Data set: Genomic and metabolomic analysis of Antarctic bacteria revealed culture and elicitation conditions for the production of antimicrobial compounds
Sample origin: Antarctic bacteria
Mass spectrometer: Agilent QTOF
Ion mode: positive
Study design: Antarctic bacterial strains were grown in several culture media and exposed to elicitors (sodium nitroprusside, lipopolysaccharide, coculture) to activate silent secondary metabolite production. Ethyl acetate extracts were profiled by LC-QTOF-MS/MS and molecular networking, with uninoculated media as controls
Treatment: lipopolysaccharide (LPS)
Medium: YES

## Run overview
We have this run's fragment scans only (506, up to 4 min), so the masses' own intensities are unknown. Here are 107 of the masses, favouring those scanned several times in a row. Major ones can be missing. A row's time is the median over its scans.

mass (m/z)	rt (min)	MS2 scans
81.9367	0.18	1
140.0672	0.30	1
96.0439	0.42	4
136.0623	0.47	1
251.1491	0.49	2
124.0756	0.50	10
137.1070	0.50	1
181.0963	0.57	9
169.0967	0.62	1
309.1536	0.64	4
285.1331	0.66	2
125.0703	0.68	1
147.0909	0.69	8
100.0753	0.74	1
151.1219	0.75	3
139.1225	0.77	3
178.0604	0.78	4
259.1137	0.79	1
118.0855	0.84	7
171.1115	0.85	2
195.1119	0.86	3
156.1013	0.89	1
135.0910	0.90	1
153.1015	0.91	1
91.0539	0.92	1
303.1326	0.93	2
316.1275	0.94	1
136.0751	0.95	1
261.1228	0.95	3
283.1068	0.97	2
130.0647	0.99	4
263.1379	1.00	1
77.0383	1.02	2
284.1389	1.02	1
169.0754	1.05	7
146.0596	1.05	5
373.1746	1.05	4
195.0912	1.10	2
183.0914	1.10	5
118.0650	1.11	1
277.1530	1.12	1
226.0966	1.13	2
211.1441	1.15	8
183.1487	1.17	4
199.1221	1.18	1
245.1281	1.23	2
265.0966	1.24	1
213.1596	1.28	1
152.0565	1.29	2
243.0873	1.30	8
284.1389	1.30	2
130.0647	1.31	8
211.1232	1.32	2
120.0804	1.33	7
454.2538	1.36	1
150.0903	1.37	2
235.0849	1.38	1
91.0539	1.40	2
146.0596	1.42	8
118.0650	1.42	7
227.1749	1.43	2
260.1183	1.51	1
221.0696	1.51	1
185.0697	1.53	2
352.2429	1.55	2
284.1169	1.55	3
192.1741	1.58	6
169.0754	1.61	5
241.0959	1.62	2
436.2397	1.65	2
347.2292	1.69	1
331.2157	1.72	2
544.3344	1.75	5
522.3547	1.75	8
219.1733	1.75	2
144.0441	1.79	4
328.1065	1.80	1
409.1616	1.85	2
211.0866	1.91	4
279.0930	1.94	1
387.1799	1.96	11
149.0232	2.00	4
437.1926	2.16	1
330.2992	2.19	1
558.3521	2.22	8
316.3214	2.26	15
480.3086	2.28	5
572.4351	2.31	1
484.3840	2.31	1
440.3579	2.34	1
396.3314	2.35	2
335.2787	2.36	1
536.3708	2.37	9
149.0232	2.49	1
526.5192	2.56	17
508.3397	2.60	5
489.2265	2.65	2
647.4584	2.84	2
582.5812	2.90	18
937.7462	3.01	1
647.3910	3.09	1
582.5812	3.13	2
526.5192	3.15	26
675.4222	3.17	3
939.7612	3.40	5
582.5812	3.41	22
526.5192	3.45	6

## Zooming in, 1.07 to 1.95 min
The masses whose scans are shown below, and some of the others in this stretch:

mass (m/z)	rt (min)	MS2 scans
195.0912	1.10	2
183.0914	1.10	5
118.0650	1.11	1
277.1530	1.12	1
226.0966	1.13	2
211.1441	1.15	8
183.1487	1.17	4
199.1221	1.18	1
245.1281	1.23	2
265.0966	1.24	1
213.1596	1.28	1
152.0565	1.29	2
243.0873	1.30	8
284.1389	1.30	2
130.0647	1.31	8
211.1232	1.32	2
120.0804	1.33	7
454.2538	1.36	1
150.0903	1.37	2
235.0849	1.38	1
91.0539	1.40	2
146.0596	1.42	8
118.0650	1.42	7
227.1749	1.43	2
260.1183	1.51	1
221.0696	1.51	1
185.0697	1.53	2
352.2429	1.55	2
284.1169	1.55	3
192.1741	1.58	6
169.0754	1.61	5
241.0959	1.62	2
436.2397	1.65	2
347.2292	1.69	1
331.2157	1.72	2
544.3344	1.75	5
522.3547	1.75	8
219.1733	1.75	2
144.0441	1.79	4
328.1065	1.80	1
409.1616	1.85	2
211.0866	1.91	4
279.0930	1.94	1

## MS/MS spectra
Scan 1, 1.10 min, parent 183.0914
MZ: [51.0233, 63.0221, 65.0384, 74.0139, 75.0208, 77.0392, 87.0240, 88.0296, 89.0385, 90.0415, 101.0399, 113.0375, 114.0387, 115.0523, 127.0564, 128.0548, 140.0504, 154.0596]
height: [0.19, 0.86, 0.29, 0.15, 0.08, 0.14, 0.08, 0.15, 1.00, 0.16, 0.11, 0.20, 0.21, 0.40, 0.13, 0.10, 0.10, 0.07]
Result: Peaks explained: 115.0523 C9H7+, 113.0375 C9H5+, 89.0385 C7H5+, 65.0384 C5H5+, 63.0221 C5H3+, 51.0233 C4H3+. Ion formula C12H11N2+; adduct and structure open. (p = 1.00)

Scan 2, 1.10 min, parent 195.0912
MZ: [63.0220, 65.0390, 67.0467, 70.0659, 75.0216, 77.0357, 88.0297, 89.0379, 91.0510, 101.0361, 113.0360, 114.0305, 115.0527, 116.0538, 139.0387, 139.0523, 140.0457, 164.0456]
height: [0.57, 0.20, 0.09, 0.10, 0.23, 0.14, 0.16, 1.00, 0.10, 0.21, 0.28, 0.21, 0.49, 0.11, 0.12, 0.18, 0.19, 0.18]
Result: Fragment formulas: 89.0379 C7H5+, 63.0220 C5H3+. Ion formula C13H11N2+; adduct and structure open. (p = 1.00)

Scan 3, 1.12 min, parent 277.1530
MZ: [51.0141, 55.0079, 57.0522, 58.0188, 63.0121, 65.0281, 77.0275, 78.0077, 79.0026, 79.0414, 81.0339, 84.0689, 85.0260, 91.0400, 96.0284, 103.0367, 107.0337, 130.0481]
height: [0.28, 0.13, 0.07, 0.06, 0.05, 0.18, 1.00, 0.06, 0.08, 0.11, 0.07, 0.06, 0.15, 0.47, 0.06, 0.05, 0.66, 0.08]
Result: Ion formula C15H21N2O3+; adduct and structure open. This scan alone may not settle the call. Some main peaks are unassigned, so the spectrum may be mixed.

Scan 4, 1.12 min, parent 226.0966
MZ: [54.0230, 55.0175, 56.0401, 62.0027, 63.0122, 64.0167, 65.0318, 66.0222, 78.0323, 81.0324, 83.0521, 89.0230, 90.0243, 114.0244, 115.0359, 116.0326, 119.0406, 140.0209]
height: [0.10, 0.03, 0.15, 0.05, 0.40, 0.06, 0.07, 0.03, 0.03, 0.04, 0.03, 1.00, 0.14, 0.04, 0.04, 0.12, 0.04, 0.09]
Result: By mass alone: 89.0230 C3H5O3+. Formula: undetermined. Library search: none.

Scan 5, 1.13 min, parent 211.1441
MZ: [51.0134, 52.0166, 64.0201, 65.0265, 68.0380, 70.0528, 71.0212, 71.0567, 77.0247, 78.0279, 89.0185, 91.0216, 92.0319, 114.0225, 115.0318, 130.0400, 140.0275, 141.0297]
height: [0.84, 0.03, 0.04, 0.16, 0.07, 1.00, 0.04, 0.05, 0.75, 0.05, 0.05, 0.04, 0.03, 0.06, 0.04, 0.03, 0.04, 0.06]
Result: Ion formula probably C11H19N2O2+. This scan alone may not settle the call. (p = 0.76)

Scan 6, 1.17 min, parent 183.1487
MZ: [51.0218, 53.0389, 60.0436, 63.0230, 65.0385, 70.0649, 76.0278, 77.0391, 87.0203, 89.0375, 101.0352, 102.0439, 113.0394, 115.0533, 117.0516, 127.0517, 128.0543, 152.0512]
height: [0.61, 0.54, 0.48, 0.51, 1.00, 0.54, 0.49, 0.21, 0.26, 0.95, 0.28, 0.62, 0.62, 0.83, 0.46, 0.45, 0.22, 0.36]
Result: Ion formula probably C10H19N2O+. This scan alone may not settle the call. Some main peaks are unassigned, so the spectrum may be mixed.

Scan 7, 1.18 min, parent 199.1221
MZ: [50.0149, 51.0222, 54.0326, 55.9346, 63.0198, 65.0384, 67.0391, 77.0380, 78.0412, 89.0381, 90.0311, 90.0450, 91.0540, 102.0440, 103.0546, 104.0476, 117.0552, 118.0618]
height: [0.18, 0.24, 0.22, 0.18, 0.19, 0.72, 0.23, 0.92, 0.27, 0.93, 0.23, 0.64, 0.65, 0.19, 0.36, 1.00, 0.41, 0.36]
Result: Likely formula C13H14N2 ([M+H]+, ion C13H15N2+). (p = 0.80)

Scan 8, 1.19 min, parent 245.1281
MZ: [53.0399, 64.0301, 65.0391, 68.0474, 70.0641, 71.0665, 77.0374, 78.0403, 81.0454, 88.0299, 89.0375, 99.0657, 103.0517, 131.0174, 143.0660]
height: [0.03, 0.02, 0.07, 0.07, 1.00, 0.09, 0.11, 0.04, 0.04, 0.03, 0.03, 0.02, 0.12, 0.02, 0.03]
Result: Tentatively cyclo(L-Phe-D-Pro), O=C1NC(Cc2ccccc2)C(=O)N2CCCC12 or a related isomer (C14H16N2O2, [M+H]+). (p = 0.69)

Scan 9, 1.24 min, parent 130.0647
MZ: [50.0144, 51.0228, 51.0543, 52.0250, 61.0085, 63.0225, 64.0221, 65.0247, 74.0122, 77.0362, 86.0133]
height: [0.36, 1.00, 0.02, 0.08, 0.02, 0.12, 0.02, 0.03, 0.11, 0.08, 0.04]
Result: Assigned product ions: 63.0225 C5H3+, 51.0228 C4H3+. Level 2: Quinoline | C9H7N | [M+H]+ | c1ccc2ncccc2c1

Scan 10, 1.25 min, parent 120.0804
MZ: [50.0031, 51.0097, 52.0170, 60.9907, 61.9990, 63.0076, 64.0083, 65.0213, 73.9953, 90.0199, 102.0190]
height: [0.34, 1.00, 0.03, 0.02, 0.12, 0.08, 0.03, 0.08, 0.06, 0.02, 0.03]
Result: Ion formula C8H10N+; adduct and structure open. (p = 0.99)

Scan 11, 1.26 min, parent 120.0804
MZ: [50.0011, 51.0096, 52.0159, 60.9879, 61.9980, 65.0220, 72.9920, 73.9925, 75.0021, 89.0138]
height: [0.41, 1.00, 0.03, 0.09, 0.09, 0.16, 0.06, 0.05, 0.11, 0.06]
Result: Ion formula C8H10N+; adduct and structure open. (p = 0.99)

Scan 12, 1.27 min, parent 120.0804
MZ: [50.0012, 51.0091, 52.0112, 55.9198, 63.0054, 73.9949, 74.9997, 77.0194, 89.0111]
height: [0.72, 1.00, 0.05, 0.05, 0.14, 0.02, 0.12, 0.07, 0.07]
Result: Ion formula C8H10N+; adduct and structure open. (p = 0.99)

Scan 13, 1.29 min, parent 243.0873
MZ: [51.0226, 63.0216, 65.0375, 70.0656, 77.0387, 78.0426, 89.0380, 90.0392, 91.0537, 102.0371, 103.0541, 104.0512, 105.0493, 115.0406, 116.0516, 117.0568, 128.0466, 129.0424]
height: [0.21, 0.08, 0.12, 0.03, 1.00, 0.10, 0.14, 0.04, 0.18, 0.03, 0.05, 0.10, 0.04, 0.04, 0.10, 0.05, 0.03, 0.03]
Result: Fragment formulas: 77.0387 C6H5+, 51.0226 C4H3+. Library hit: lumichrome; C12H10N4O2; [M+H]+; Cc1cc2nc3[nH]c(=O)[nH]c(=O)c3nc2cc1C.

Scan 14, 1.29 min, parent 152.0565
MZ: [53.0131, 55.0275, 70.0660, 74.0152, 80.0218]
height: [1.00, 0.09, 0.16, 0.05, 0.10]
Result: Fragments: 55.0275 C2H3N2+, 53.0131 C2HN2+. Ion formula C5H6N5O+; adduct and structure open. (p = 1.00)

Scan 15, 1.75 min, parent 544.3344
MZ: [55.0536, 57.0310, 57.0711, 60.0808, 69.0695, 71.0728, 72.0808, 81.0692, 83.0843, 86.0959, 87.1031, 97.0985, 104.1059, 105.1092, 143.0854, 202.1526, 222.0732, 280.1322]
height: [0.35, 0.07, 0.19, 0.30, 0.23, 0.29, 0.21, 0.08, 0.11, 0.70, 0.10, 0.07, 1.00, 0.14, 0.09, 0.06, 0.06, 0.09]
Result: A weak lead: LPC 18:1, C26H52NO7P, [M+Na]+. (p = 0.59)

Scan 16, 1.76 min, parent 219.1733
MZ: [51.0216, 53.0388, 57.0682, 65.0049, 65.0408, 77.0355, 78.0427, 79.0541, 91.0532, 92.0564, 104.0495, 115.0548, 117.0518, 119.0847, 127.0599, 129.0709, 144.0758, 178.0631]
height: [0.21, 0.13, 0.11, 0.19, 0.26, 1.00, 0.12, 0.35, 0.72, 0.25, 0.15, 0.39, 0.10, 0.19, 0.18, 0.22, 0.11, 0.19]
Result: Ion formula C15H23O+; adduct and structure open. This scan alone may not settle the call. Some main peaks are unassigned, so the spectrum may be mixed.

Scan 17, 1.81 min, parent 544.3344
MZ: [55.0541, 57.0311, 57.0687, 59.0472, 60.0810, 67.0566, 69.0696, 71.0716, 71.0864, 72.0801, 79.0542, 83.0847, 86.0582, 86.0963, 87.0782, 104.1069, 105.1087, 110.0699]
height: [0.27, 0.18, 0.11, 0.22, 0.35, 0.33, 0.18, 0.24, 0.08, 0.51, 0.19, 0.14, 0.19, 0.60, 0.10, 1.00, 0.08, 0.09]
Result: A weak lead: LPC 18:1, C26H52NO7P, [M+Na]+. (p = 0.57)

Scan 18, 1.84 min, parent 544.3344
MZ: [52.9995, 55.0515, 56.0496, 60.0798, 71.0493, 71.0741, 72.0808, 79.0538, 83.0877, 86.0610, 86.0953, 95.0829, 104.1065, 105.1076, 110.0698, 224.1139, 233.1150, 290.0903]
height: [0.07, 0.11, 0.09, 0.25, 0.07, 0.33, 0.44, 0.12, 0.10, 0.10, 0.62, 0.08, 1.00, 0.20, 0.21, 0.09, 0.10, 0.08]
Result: A weak lead: LPC 18:1, C26H52NO7P, [M+Na]+. This scan alone may not settle the call. (p = 0.57)

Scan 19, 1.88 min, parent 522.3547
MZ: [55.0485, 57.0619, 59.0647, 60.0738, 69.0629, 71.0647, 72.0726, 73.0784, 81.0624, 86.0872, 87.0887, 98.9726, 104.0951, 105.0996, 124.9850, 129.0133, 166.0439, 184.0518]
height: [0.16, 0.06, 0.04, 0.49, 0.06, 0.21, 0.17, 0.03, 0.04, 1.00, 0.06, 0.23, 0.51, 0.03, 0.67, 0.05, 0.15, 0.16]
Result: Comes out with scan 15, and the two masses fit one molecule, C26H52NO7P, as [M+Na]+ there and [M+H]+ here. That would make the ion C26H53NO7P+.

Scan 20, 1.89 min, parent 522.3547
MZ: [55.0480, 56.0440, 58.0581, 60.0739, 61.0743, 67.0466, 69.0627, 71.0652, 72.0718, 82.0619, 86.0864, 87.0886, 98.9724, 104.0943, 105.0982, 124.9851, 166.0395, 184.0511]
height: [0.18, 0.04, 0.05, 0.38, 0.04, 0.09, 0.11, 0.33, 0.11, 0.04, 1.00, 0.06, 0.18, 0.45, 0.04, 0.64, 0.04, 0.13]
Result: Appears at about the same time as scan 15, and together they fit one molecule, C26H52NO7P, as [M+Na]+ there and [M+H]+ here. So this ion is probably C26H53NO7P+.

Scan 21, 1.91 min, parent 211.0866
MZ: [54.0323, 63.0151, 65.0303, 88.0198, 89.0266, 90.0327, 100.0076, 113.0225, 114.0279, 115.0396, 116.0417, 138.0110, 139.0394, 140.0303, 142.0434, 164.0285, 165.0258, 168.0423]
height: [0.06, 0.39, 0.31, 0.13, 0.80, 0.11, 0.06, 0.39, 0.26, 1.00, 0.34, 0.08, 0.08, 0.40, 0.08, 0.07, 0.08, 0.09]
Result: Ion formula probably C13H11N2O+. This scan alone may not settle the call. Some main peaks are unassigned, so the spectrum may be mixed.

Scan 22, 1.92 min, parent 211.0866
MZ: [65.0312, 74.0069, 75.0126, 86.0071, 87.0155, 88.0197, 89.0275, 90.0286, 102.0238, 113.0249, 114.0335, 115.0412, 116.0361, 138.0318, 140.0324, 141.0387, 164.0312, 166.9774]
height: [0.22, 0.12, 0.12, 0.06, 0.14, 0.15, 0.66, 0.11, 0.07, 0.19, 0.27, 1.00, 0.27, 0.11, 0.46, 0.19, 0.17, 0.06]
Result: Ion formula probably C13H11N2O+. This scan alone may not settle the call.

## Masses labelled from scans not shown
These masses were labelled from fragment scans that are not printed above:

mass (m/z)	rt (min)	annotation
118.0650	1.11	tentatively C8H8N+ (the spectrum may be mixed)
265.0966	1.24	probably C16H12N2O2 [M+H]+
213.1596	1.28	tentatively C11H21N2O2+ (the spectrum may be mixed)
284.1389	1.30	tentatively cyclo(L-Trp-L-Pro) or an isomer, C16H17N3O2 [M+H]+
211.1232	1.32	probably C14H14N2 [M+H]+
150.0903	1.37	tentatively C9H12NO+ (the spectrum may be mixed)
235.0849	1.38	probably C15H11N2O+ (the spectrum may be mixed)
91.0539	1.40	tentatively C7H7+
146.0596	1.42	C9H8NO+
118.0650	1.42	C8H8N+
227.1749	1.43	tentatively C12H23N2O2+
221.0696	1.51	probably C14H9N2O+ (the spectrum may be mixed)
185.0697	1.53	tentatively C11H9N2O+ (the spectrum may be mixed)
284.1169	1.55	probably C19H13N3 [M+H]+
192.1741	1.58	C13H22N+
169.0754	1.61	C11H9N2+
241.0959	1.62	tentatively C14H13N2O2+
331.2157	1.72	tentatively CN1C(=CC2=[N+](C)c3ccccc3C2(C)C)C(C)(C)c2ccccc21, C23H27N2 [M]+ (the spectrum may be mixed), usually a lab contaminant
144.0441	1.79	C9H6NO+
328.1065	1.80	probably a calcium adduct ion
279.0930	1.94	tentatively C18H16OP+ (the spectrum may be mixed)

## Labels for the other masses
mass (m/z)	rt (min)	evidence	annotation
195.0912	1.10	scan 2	C13H11N2+
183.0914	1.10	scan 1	C12H11N2+
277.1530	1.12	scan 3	probably C15H21N2O3+ (the spectrum may be mixed)
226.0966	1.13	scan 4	unknown
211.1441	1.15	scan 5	tentatively C11H19N2O2+
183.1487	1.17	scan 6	tentatively C10H19N2O+ (the spectrum may be mixed)
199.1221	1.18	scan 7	probably C13H14N2 [M+H]+
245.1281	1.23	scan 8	tentatively cyclo(L-Phe-D-Pro) or an isomer, C14H16N2O2 [M+H]+
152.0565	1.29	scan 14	C5H6N5O+
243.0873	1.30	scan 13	putatively lumichrome, C12H10N4O2 [M+H]+
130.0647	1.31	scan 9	putatively Quinoline, C9H7N [M+H]+
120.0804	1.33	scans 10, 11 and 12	C8H10N+
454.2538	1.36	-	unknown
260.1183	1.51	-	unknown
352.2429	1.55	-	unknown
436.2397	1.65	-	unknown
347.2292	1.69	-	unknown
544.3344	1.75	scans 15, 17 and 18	tentatively LPC 18:1, C26H52NO7P [M+Na]+
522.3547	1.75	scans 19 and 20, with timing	probably [M+H]+ of the molecule that gives 544.3344 (tentatively LPC 18:1)
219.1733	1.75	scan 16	probably C15H23O+ (the spectrum may be mixed)
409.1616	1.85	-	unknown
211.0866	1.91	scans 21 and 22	tentatively C13H11N2O+ (the spectrum may be mixed)

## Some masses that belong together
- At 1.75 min, 2 masses probably come from one molecule, tentatively LPC 18:1 (C26H52NO7P): 544.3344 [M+Na]+ and 522.3547 [M+H]+.